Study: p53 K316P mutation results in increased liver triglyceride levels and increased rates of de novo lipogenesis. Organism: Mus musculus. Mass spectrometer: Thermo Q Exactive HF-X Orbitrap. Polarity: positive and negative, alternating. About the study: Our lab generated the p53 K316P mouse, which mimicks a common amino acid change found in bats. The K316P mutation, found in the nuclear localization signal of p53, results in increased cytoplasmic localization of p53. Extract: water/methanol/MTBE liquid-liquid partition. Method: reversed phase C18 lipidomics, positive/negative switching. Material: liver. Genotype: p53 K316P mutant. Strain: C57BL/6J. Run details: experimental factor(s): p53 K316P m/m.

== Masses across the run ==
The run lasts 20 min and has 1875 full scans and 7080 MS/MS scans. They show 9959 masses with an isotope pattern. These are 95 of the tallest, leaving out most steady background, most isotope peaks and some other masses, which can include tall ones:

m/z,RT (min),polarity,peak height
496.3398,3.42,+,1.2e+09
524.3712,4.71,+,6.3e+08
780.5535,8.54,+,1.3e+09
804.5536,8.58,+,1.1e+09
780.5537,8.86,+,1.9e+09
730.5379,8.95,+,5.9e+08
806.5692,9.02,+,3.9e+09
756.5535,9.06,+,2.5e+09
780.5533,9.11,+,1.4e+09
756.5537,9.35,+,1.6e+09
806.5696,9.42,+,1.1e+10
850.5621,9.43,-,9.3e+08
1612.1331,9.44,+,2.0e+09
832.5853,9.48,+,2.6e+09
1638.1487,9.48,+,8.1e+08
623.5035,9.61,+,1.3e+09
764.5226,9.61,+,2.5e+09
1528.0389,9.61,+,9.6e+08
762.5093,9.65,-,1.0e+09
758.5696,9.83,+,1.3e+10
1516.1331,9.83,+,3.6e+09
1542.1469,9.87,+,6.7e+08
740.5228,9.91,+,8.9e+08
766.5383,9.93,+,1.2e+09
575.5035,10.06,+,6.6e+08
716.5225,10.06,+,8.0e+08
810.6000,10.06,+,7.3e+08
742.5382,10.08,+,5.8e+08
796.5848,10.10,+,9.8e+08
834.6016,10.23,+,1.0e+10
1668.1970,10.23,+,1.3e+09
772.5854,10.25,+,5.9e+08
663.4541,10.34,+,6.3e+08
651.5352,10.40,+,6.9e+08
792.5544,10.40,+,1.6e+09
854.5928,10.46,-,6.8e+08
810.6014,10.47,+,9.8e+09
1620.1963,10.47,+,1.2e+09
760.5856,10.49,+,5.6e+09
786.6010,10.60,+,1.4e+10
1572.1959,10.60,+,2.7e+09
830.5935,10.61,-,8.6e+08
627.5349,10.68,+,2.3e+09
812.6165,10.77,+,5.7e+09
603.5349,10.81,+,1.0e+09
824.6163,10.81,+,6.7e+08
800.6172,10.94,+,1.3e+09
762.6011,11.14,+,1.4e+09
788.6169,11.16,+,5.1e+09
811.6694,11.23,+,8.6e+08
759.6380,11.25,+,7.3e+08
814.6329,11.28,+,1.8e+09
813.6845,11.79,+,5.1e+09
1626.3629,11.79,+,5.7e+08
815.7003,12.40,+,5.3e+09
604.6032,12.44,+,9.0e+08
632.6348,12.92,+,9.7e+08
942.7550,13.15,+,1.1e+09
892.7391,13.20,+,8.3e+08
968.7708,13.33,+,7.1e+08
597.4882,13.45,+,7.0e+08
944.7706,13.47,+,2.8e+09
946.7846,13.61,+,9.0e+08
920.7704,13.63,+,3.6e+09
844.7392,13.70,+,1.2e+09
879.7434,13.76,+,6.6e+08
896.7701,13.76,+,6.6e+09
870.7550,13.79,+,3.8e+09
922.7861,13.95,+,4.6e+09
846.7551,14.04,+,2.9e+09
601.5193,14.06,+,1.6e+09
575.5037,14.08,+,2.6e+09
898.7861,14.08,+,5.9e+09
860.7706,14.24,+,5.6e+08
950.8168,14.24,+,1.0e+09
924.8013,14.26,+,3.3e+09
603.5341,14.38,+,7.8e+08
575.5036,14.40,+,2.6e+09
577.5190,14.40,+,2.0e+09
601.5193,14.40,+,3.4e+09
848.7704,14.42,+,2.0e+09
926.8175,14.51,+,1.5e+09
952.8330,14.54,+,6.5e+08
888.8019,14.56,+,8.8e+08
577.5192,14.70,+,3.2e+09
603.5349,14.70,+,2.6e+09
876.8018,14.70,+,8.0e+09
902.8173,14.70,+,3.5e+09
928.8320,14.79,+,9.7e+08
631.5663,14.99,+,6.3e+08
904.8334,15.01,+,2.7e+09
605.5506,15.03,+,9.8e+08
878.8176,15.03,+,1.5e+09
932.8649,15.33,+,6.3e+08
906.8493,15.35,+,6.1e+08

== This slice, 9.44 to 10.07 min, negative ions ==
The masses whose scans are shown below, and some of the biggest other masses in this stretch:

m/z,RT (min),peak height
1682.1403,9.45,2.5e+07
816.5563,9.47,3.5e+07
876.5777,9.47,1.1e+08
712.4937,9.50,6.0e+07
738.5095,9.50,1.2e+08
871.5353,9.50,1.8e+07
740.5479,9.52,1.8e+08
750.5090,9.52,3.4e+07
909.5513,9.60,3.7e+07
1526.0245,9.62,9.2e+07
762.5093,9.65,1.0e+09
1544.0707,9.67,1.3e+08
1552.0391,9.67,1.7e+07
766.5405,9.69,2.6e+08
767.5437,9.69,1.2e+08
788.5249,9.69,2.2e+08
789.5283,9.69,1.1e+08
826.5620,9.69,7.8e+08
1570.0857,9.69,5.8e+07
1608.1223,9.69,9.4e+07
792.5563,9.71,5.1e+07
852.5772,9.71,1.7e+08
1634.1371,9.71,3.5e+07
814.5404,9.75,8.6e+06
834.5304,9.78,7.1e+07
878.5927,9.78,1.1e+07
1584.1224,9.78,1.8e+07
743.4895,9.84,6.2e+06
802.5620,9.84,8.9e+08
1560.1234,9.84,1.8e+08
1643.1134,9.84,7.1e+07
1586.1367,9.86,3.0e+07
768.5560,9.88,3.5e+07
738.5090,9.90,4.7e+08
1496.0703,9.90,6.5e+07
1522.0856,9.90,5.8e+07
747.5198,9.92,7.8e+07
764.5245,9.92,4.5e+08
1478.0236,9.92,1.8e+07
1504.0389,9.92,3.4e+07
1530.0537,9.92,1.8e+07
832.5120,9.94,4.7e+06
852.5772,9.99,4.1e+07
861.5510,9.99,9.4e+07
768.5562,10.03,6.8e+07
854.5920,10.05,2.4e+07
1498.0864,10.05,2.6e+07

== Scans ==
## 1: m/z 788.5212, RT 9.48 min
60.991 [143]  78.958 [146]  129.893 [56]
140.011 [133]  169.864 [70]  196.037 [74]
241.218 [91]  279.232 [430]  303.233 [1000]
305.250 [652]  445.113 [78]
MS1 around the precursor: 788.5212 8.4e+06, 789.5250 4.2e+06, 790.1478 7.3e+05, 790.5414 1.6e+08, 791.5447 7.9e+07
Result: Fragments are those of a phosphatidylethanolamine. Mass fits PE 20:3_20:4, C45H76NO8P, as [M-H]-. Chain lengths come from the fragments; sn-positions and double-bond positions are open.
Annotated peaks: 140.011: C6H4O4-• | 241.218: C15H29O2- | 303.233: C20H31O2- | 305.250: C20H33O2-

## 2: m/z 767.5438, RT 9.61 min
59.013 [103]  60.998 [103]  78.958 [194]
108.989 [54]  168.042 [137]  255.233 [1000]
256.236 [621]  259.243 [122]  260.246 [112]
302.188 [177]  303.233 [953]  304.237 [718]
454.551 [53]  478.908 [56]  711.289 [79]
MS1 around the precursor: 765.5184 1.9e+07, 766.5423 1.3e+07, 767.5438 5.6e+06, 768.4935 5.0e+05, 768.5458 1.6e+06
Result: Ion formula C43H77NO8P-; adduct and structure open. The selected precursor is its M+1 isotope peak.

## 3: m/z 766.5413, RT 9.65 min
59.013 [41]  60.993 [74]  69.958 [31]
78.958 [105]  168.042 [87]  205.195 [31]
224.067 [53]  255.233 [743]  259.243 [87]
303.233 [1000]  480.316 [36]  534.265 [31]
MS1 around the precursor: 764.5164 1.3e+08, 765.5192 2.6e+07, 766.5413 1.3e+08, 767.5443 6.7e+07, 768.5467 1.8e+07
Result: Ion C43H77NO8P-, likely [M-H]- of C43H78NO8P; structure open. Confidence 0.99. Class: Glycerophospholipids.
Ranked candidates for C43H78NO8P [M-H]-: CCCCCC=CCC=CCC=CCC=CCCCC(=O)OC(COC(=O)CCCCCCCCCCCCCCC)COP(=O)(O)OCCN(C)C (0.17) | CCC=CCC=CCC=CCC=CCCCCCCC(=O)OCC(COP(=O)(O)OCCN(C)C)OC(=O)CCCCCCCCCCCCCCC (0.06) | not listed (0.77)
Annotated peaks: 60.993: CHO3- | 255.233: C16H31O2- | 303.233: C20H31O2-

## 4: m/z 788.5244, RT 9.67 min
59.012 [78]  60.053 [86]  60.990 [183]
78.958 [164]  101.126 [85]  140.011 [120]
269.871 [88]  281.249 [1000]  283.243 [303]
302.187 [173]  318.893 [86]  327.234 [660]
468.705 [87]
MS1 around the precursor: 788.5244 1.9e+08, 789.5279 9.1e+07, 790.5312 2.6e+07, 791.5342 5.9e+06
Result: Elutes with scan 3, and together they fit one molecule, C43H78NO8P, as [M-H]- there and [M+Na-2H]- here. [M+Na-2H]- of C43H78NO8P; a weak lead is CCC=CCC=CCC=CCC=CCCCCCCC(=O)OCC(COP(=O)(O)OCCN(C)C)OC(=O)CCCCCCCCCCCCCCC or something close to it. Confidence 0.51. Class: Glycerophospholipids. This ion alone may not settle the call.
Annotated peaks: 281.249: C18H33O2- | 283.243: C21H31- | 302.187: C13H30NNaO3P- | 327.234: C22H31O2-

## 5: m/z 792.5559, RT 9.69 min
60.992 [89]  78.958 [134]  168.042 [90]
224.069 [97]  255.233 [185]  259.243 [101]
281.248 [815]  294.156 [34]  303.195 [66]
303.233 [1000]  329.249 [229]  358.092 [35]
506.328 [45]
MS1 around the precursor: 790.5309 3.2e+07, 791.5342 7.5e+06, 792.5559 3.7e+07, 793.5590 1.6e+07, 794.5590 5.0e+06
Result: [M-H]- of C45H80NO8P; a weak lead is PE-NMe2(20:4(8Z,11Z,14Z,17Z)/18:1(11Z)), CCC=CCC=CCC=CCC=CCCCCCCC(=O)OCC(COP(=O)(O)OCCN(C)C)OC(=O)CCCCCCCCCC=CCCCCCC or something close to it. Confidence 0.52. Class: Glycerophospholipids.
Annotated peaks: 255.233: C16H31O2- | 259.243: C19H31- | 281.248: C18H33O2- | 303.233: C20H31O2- | 329.249: C22H33O2- | 506.328: C25H49NO7P-

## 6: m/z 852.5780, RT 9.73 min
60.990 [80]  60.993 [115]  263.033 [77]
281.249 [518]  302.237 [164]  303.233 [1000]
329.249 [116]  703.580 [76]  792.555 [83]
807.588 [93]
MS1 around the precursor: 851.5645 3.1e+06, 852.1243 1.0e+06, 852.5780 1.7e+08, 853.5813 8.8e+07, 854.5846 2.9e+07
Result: Fragments are those of a phosphatidylcholine. Mass fits PC 18:1_20:4, C46H82NO8P, as [M+HCOO]-.
Annotated peaks: 60.993: CHO3- | 263.033: C9H12O7P- | 281.249: C18H33O2- | 303.233: C20H31O2- | 329.249: C22H33O2- | 703.580: C44H80O4P- | 792.555: C45H79NO8P-

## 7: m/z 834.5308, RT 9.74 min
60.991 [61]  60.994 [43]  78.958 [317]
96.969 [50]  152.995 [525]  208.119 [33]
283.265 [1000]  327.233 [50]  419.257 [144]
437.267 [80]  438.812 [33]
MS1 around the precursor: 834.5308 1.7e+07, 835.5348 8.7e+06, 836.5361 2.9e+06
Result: Ion formula C46H77NO10P-; adduct and structure open. Confidence 0.98.
Annotated peaks: 60.994: CHO3- | 283.265: C18H35O2- | 419.257: C21H40O6P-

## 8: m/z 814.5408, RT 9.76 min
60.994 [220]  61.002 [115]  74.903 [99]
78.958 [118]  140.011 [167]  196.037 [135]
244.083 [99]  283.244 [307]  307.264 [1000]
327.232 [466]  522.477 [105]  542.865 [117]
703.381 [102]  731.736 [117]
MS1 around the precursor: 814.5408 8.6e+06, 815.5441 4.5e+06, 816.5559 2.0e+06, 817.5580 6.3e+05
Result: Tentative composition C45H78NNaO8P-. This ion alone may not settle the call. Confidence 0.65.
Annotated peaks: 60.994: CHO3- | 196.037: C3H12NNaO5P- | 283.244: C21H31-

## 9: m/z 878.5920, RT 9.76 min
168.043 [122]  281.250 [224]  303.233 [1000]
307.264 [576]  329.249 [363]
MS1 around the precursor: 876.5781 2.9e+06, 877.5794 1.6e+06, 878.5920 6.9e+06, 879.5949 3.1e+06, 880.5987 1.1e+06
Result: Ion C49H85NO10P-, likely [M+HCOO]- of C48H84NO8P; structure open. Confidence 0.98. Class: Glycerophospholipids.
Annotated peaks: 168.043: C4H11NO4P- | 281.250: C18H33O2- | 303.233: C20H31O2- | 307.264: C20H35O2- | 329.249: C22H33O2-

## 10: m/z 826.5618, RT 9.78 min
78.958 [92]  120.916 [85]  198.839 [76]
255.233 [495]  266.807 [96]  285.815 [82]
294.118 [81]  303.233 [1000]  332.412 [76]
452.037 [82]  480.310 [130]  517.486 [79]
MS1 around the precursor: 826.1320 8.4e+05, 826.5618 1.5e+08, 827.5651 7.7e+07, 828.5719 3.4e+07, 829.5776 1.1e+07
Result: Ion C45H81NO10P-, likely [M+HCOO]- of C44H80NO8P; structure open. Confidence 0.84. Class: Glycerophospholipids.
Annotated peaks: 255.233: C16H31O2- | 303.233: C20H31O2- | 480.310: C23H47NO7P- | 517.486: C31H65O5-

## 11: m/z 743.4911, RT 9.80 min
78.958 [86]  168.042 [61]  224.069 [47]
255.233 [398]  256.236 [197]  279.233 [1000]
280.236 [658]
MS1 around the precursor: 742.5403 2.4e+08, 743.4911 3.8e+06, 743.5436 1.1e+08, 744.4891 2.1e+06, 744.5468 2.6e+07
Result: Ion C40H72O10P-, likely [M-H]- of C40H73O10P; structure open. Confidence 0.96. Class: Glycerophospholipids.
Annotated peaks: 255.233: C16H31O2- | 279.233: C18H31O2-

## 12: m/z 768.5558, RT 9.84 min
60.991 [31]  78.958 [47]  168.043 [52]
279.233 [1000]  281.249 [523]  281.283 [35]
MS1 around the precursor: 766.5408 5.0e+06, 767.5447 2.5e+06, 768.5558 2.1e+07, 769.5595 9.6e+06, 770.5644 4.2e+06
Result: Ion C43H79NO8P-, likely [M-H]- of C43H80NO8P; structure open. Confidence 0.99. Class: Glycerophospholipids.
Ranked candidates for C43H80NO8P [M-H]-: PE-NMe2(18:2(9Z,12Z)/18:1(9Z)), CCCCCC=CCC=CCCCCCCCC(=O)OCC(COP(=O)(O)OCCN(C)C)OC(=O)CCCCCCCC=CCCCCCCCC (0.14) | PE-NMe2(18:1(9Z)/18:2(9Z,12Z)), CCCCCC=CCC=CCCCCCCCC(=O)OC(COC(=O)CCCCCCCC=CCCCCCCCC)COP(=O)(O)OCCN(C)C (0.03) | not listed (0.83)
Annotated peaks: 279.233: C18H31O2- | 281.249: C18H33O2-

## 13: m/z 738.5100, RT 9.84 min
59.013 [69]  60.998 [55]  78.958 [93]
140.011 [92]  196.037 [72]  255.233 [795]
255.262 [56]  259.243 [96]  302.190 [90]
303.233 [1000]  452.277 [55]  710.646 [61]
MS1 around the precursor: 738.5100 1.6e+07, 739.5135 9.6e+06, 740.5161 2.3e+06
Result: Lipid: PE 16:0_20:4 (C41H74NO8P, [M-H]-). Double-bond positions are not determined.
Annotated peaks: 255.233: C16H31O2- | 259.243: C19H31- | 302.190: C15H29NO3P- | 303.233: C20H31O2-

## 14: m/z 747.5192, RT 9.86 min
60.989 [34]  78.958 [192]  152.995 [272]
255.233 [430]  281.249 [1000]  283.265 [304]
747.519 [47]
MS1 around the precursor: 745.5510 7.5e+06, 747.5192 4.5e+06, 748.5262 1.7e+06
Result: Lipid: PG 16:0_18:1 (C40H77O10P, [M-H]-). Double-bond positions are not determined.
Annotated peaks: 255.233: C16H31O2- | 281.249: C18H33O2- | 283.265: C18H35O2- | 747.519: C40H76O10P- precursor

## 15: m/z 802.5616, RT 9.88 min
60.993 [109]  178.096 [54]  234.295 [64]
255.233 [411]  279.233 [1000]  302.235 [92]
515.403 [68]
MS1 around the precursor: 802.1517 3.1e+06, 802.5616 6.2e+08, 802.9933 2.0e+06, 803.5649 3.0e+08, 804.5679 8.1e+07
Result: Lipid PC 34:2 (C42H80NO8P, [M+HCOO]-); chains and positions are not fixed. Confidence 0.92.
Annotated peaks: 60.993: CHO3- | 255.233: C16H31O2- | 279.233: C18H31O2- | 302.235: C16H32NO4-

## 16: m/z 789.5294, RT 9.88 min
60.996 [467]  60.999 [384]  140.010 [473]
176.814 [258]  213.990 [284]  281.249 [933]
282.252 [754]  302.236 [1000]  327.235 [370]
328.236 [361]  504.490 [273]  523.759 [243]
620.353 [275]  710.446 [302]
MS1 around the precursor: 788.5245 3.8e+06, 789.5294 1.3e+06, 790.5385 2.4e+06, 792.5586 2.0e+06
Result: Tentative composition C45H75NO8P-. The selected precursor is its M+1 isotope peak.

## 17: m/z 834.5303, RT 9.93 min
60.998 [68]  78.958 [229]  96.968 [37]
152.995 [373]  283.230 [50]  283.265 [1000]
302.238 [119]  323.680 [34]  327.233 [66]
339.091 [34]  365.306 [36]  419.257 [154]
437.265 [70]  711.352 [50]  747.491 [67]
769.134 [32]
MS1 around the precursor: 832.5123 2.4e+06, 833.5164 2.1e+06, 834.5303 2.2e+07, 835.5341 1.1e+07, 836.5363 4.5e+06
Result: Ion formula C46H77NO10P-; adduct and structure open. Confidence 0.98. Class: Glycerophospholipids.
Annotated peaks: 283.230: C17H31O3- | 283.265: C18H35O2- | 419.257: C21H40O6P-

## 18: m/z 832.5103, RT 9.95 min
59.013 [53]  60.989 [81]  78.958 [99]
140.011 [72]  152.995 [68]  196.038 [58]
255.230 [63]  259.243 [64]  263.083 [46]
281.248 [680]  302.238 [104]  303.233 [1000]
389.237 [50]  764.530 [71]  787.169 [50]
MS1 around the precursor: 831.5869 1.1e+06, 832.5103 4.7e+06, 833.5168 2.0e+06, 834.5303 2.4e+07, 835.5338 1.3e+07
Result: Lipid PE 38:5 (C43H76NO8P, [M-H+HCOONa]-); chains and positions are not fixed. This ion alone may not settle the call. Confidence 0.91.
Annotated peaks: 152.995: CH7NaO5P- | 259.243: C19H31- | 263.083: C12H17NaO3P- | 389.237: C23H33O5-

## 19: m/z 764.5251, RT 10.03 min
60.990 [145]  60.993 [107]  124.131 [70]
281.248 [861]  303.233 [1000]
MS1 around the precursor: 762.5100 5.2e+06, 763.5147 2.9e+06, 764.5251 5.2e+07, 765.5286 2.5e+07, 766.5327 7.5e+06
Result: Appears at about the same time as scan 18, and together they fit one molecule, C43H76NO8P, as [M-H+HCOONa]- there and [M-H]- here. That would make the ion C43H75NO8P-.
Annotated peaks: 60.993: CHO3- | 303.233: C20H31O2-

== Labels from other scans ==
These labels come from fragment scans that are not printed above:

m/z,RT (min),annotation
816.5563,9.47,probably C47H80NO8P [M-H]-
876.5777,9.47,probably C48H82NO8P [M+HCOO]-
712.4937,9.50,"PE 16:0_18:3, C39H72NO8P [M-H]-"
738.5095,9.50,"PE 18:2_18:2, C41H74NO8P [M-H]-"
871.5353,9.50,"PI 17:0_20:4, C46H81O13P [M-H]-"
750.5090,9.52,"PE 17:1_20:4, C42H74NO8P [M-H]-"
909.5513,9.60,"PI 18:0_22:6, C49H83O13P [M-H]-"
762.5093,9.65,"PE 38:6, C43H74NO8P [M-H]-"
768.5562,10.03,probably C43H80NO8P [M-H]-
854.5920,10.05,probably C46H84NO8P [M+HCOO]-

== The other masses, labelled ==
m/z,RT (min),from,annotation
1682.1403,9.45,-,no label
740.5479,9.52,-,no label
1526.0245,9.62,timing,probably [2M-H]- of the molecule that gives 762.5093 (PE 38:6)
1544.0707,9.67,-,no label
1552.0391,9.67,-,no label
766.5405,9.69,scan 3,probably C43H78NO8P [M-H]-
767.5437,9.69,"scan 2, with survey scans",probably an isotope peak of 766.5405
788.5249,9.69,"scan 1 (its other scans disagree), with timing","PE 20:3_20:4, C45H76NO8P [M-H]-, though it may just be [M+Na-2H]- of the molecule that gives 766.5405 (C43H78NO8P)"
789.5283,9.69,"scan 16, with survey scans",probably an isotope peak of 788.5249
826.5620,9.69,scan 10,probably C44H80NO8P [M+HCOO]-
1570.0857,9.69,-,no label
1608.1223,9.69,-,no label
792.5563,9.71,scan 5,"tentatively PE-NMe2(20:4(8Z,11Z,14Z,17Z)/18:1(11Z)) or an isomer, C45H80NO8P [M-H]-"
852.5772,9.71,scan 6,"PC 18:1_20:4, C46H82NO8P [M+HCOO]-"
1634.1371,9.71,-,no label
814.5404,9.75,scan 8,tentatively C45H78NNaO8P-
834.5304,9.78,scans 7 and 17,C46H77NO10P-
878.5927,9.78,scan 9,probably C48H84NO8P [M+HCOO]-
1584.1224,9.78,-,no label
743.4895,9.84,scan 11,probably C40H73O10P [M-H]-
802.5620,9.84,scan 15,"PC 34:2, C42H80NO8P [M+HCOO]-"
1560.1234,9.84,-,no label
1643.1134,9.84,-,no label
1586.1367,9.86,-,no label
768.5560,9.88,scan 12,probably C43H80NO8P [M-H]-
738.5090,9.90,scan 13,"PE 16:0_20:4, C41H74NO8P [M-H]-"
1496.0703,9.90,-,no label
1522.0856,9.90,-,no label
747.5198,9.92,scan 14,"PG 16:0_18:1 or its isomer BMP, C40H77O10P [M-H]-"
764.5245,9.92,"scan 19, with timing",probably [M-H]- of the molecule that gives 832.5120 (likely PE 38:5)
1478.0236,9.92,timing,probably [2M-H]- of the molecule that gives 738.5090 (PE 16:0_20:4)
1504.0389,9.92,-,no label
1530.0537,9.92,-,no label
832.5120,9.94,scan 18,"likely PE 38:5, C43H76NO8P [M-H+HCOONa]-"
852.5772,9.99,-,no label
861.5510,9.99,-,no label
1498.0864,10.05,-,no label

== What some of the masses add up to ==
- At 9.65 min, 2 masses probably come from one molecule, PE 38:6 (C43H74NO8P): 762.5093 [M-H]- and 1526.0245 [2M-H]-.
- At 9.90 min, 2 masses probably come from one molecule, PE 16:0_20:4 (C41H74NO8P): 738.5090 [M-H]- and 1478.0236 [2M-H]-.
- At 9.94 min, 2 masses probably come from one molecule, likely PE 38:5 (C43H76NO8P): 832.5120 [M-H+HCOONa]- and 764.5245 [M-H]-.